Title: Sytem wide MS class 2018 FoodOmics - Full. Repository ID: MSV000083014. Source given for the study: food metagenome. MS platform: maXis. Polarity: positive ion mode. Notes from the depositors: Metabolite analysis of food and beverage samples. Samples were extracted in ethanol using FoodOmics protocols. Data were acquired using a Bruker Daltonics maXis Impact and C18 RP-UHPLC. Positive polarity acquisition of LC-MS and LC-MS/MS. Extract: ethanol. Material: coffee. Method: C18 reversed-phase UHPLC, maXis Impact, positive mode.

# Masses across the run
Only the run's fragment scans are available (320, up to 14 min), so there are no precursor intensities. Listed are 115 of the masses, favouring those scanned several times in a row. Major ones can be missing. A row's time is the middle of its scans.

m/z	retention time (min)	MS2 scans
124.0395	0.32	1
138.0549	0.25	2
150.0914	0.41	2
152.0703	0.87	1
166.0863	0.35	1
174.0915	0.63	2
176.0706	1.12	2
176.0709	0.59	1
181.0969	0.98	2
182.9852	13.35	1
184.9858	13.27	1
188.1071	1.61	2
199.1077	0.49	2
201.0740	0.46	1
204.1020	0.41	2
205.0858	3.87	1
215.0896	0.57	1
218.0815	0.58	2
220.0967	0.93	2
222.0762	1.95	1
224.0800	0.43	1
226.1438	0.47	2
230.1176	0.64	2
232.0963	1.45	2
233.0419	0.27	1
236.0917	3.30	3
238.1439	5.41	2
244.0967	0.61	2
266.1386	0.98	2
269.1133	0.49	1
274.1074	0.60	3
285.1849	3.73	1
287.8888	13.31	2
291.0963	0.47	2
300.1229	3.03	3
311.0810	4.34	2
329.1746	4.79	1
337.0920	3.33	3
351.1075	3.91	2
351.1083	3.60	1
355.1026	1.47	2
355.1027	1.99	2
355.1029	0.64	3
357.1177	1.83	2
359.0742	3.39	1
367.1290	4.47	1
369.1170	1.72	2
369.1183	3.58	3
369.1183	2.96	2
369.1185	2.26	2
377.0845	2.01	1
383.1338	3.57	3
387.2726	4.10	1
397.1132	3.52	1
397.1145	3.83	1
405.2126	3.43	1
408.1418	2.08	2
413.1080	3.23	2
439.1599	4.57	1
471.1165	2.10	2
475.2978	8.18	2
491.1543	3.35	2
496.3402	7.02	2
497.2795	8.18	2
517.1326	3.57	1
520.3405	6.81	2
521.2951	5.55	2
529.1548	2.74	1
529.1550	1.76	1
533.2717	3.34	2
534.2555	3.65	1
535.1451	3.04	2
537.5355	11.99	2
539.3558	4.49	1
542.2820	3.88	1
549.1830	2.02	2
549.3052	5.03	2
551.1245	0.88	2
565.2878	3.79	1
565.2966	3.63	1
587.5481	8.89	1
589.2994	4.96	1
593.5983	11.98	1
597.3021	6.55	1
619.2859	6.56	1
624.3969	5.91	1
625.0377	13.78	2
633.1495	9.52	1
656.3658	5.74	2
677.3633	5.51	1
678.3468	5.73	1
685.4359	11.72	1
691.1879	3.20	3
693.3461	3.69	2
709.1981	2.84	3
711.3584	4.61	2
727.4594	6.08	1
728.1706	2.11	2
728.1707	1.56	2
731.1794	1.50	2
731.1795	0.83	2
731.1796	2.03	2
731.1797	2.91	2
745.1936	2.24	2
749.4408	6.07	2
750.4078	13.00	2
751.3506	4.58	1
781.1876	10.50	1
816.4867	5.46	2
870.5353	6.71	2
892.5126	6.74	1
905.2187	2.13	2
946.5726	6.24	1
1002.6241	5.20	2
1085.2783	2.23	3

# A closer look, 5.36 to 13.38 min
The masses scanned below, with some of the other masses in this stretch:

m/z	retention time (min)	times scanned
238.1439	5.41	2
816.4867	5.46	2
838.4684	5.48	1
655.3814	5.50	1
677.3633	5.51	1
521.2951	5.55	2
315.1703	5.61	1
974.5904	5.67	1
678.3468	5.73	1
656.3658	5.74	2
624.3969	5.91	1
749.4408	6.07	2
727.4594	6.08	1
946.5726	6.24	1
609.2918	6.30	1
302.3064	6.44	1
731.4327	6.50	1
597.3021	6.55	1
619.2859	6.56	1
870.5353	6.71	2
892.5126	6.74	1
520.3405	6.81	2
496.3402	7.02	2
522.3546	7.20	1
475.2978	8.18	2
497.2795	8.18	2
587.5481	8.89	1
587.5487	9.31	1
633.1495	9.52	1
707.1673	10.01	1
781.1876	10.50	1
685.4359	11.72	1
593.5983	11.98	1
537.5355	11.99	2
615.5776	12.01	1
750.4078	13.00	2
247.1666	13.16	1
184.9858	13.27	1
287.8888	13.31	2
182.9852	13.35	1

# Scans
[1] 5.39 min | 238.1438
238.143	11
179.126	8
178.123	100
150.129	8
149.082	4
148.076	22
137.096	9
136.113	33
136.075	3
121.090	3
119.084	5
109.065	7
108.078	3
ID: Ion C13H20NO3+, likely [M+H]+ of C13H19NO3; structure open.
Annotated peaks:
- m/z 109.065 C7H9O+
- m/z 136.113 C9H14N+
- m/z 137.096 C9H13O+
- m/z 148.076 C9H10NO+ loss of C4H10O2
- m/z 178.123 C11H16NO+ loss of C2H4O2
- m/z 238.143 C13H20NO3+ (precursor)

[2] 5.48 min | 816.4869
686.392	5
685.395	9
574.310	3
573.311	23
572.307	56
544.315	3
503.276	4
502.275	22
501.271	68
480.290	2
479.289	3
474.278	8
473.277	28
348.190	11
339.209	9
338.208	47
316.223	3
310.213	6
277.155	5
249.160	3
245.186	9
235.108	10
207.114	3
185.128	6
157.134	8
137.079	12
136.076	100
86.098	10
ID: Ion C41H66N7O10+, likely [M+H]+ of C41H65N7O10; structure open.
Annotated peaks:
- m/z 136.076 C8H10NO+
- m/z 157.134 C8H17N2O+
- m/z 185.128 C9H17N2O2+
- m/z 235.108 C12H15N2O3+
- m/z 245.186 C12H25N2O3+
- m/z 277.155 C15H21N2O3+
- m/z 310.213 C16H28N3O3+
- m/z 572.307 C29H42N5O7+

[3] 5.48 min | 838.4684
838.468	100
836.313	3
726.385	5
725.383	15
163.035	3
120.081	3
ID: Comes out with scan 2, and the two masses fit one molecule, C41H65N7O10, as [M+H]+ there and [M+Na]+ here. The ion is then C41H65N7NaO10+.
Annotated peaks:
- m/z 120.081 C8H10N+
- m/z 725.383 C35H54N6NaO9+
- m/z 838.468 C41H65N7NaO10+ (precursor)

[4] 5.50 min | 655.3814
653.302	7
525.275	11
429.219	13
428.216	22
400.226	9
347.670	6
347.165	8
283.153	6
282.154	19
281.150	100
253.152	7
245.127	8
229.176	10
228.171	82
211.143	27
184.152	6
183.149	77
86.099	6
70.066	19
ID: Ion C34H51N6O7+, likely [M+H]+ of C34H50N6O7; structure open.
Annotated peaks:
- m/z 183.149 C10H19N2O+
- m/z 211.143 C9H17N5O+•
- m/z 228.171 C11H22N3O2+
- m/z 347.165 C23H23O3+

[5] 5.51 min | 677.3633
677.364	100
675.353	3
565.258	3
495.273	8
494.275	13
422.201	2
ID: Elutes with scan 4, and the two masses fit one molecule, C34H50N6O7, as [M+H]+ there and [M+Na]+ here. So this ion is probably C34H50N6NaO7+.
Annotated peaks:
- m/z 422.201 C17H29N5NaO6+
- m/z 677.364 C34H50N6NaO7+ (precursor)

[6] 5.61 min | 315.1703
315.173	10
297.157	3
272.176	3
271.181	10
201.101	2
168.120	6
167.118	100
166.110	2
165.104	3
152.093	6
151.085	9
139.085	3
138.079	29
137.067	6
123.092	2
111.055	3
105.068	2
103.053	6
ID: Ion formula probably C18H23N2O3+.
Annotated peaks:
- m/z 138.079 C7H10N2O+•
- m/z 167.118 C9H15N2O+
- m/z 271.181 C17H23N2O+ loss of CO2
- m/z 315.173 C18H23N2O3+ (precursor)

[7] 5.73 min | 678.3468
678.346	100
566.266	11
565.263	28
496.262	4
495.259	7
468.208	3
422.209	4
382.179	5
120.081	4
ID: Ion formula probably C34H49N5NaO8+.
Annotated peaks:
- m/z 120.081 C8H10N+
- m/z 382.179 C24H25NNaO2+
- m/z 496.262 C22H39N3NaO8+
- m/z 565.263 C28H38N4NaO7+
- m/z 678.346 C34H49N5NaO8+ (precursor)

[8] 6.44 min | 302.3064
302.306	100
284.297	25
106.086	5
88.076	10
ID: Ion formula C18H40NO2+; adduct and structure open.

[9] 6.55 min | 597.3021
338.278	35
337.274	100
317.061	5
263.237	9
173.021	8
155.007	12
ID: Tentatively the lipid LPI 18:2 (C27H49O12P, [M+H]+).
Annotated peaks:
- m/z 173.021 C3H10O6P+
- m/z 263.237 C18H31O+
- m/z 337.274 C21H37O3+

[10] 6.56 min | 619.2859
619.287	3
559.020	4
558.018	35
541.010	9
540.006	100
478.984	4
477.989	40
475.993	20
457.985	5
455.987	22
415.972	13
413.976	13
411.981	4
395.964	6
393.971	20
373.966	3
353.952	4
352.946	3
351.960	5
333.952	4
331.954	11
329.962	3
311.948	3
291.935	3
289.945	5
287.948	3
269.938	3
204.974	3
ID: Comes out with scan 9, and the two masses fit one molecule, C27H49O12P, as [M+H]+ there and [M+Na]+ here. So this ion is probably C27H49NaO12P+.

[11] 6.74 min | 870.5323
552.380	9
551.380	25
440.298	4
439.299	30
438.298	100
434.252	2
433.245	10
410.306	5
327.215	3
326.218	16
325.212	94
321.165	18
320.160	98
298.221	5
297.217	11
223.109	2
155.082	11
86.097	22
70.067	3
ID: Ion formula probably C45H72N7O10+.
Annotated peaks:
- m/z 86.097 C5H12N+
- m/z 155.082 C7H11N2O2+
- m/z 297.217 C16H29N2O3+
- m/z 320.160 C16H22N3O4+
- m/z 325.212 C17H29N2O4+
- m/z 410.306 C27H40NO2+

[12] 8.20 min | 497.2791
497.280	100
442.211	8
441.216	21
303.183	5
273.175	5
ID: Ion C24H41N4O5S+, likely [M+H]+ of C24H40N4O5S; structure open. A better scan would help confirm this.
Annotated peaks:
- m/z 273.175 C12H25N4OS+
- m/z 441.216 C20H33N4O5S+ loss of C4H8
- m/z 497.280 C24H41N4O5S+ (precursor)
Structure candidates for C24H40N4O5S [M+H]+, most likely first:
- Cc1c(C)c(S(=O)(=O)NC(N)=NCCCC(N)C(=O)OC(C)(C)C)c(C)c2c1OC(C)(C)CC2 (0.39)
- Cc1c(C)c(S(=O)(=O)NC(N)=NCCCCNC(=O)OC(C)(C)C)c(C)c2c1OC(C)(C)CC2 (0.04)
- none of these (0.57)

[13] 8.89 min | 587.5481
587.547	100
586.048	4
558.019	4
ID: Ion formula C36H72N2NaO2+; adduct and structure open. This ion alone may not settle the call.

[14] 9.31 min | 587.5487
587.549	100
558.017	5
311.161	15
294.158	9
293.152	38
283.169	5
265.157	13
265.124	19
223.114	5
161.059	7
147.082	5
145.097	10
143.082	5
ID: Ion formula probably C36H72N2NaO2+. This ion alone may not settle the call.

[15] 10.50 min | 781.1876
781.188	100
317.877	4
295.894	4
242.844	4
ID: Reads as siloxane background ion. A better scan would help confirm this.

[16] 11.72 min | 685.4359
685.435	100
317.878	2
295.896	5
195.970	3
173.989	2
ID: Ion formula C42H63NaO4P+; adduct and structure open. This ion alone may not settle the call.

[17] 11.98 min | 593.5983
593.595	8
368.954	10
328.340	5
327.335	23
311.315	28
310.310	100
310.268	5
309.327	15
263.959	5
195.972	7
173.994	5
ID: Tentatively CCCCCCCCCCCCCCCCCC(=O)NCCNC(=O)CCCCCCCCCCCCCCCCC or a related isomer (C38H76N2O2, [M+H]+). A better scan would help confirm this.
Annotated peaks:
- m/z 309.327 C20H41N2+
- m/z 310.310 C20H40NO+
- m/z 593.595 C38H77N2O2+ (precursor)

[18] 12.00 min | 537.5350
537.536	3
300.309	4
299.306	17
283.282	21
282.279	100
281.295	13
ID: Tentatively N-[2-(hexadecanoylamino)ethyl]hexadecanamide, CCCCCCCCCCCCCCCC(=O)NCCNC(=O)CCCCCCCCCCCCCCC or a related isomer (C34H68N2O2, [M+H]+). Class: Fatty Acyls.
Annotated peaks:
- m/z 281.295 C18H37N2+
- m/z 282.279 C18H36NO+
- m/z 299.306 C18H39N2O+
- m/z 537.536 C34H69N2O2+ (precursor)

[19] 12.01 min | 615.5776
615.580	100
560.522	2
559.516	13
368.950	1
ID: Reads as inorganic or metal-containing ion. A better scan would help confirm this.

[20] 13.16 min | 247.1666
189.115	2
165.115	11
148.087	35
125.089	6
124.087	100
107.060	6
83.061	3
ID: Ion formula probably C12H19N6+.
Annotated peaks:
- m/z 107.060 C6H7N2+
- m/z 124.087 C6H10N3+
- m/z 148.087 C8H10N3+ loss of C4H9N3
- m/z 165.115 C8H13N4+ loss of C4H6N2

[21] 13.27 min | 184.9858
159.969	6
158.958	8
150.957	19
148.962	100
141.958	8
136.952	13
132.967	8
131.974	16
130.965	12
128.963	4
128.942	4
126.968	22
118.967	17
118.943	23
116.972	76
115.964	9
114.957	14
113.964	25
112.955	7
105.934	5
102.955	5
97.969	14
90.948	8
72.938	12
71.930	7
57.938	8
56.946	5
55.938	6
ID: Reads as inorganic or metal-containing ion.

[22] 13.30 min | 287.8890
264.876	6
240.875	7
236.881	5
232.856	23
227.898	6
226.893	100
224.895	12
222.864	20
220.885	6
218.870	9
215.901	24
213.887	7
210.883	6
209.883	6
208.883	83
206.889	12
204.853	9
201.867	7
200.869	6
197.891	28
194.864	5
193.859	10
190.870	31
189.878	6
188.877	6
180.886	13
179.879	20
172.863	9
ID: Reads as inorganic or metal-containing ion.

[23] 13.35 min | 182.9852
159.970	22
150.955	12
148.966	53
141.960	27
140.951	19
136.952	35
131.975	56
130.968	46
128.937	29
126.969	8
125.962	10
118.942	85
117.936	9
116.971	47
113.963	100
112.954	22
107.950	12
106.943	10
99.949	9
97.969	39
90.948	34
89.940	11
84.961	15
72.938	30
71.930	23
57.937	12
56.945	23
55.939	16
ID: Reads as inorganic or metal-containing ion.

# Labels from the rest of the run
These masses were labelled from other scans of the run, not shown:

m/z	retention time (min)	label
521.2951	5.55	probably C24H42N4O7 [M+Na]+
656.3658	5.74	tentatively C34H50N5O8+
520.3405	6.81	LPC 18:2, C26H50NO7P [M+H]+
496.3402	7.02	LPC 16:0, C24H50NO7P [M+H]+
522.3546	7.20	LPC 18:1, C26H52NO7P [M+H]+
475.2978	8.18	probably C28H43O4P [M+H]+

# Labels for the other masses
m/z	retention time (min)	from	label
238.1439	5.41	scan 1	probably C13H19NO3 [M+H]+
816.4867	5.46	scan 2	probably C41H65N7O10 [M+H]+
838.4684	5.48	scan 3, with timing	probably [M+Na]+ of the molecule that gives 816.4867 (C41H65N7O10)
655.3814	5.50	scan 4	probably C34H50N6O7 [M+H]+
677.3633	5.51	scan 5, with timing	probably [M+Na]+ of the molecule that gives 655.3814 (C34H50N6O7)
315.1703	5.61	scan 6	tentatively C18H23N2O3+
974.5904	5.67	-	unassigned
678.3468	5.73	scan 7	tentatively C34H49N5NaO8+
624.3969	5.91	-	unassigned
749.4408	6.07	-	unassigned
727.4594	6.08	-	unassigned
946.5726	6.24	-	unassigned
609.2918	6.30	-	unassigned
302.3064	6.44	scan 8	probably C18H40NO2+
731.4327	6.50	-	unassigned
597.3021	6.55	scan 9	tentatively LPI 18:2, C27H49O12P [M+H]+
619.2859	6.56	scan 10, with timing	probably [M+Na]+ of the molecule that gives 597.3021 (tentatively LPI 18:2)
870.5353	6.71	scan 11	tentatively C45H72N7O10+
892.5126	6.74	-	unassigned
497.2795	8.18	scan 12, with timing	probably C24H40N4O5S [M+H]+, though it may just be [M+Na]+ of the molecule that gives 475.2978 (C28H43O4P)
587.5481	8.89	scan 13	probably C36H72N2NaO2+
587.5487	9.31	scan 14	tentatively C36H72N2NaO2+
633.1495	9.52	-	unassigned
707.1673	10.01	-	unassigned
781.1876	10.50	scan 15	probably a siloxane background ion
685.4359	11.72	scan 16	probably C42H63NaO4P+
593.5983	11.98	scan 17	tentatively CCCCCCCCCCCCCCCCCC(=O)NCCNC(=O)CCCCCCCCCCCCCCCCC or an isomer, C38H76N2O2 [M+H]+, usually a lab contaminant
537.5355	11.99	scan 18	tentatively N-[2-(hexadecanoylamino)ethyl]hexadecanamide or an isomer, C34H68N2O2 [M+H]+, usually a lab contaminant
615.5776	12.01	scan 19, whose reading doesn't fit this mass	unassigned
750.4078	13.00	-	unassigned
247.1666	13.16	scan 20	tentatively C12H19N6+
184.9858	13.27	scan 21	probably an inorganic or metal-containing ion
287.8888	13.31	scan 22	probably an inorganic or metal-containing ion
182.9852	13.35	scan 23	probably an inorganic or metal-containing ion

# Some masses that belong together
- At 5.46 min, 2 masses probably come from one molecule, C41H65N7O10: 816.4867 [M+H]+ and 838.4684 [M+Na]+.
- At 5.50 min, 2 masses probably come from one molecule, C34H50N6O7: 655.3814 [M+H]+ and 677.3633 [M+Na]+.
- At 6.55 min, 2 masses probably come from one molecule, tentatively LPI 18:2 (C27H49O12P): 597.3021 [M+H]+ and 619.2859 [M+Na]+.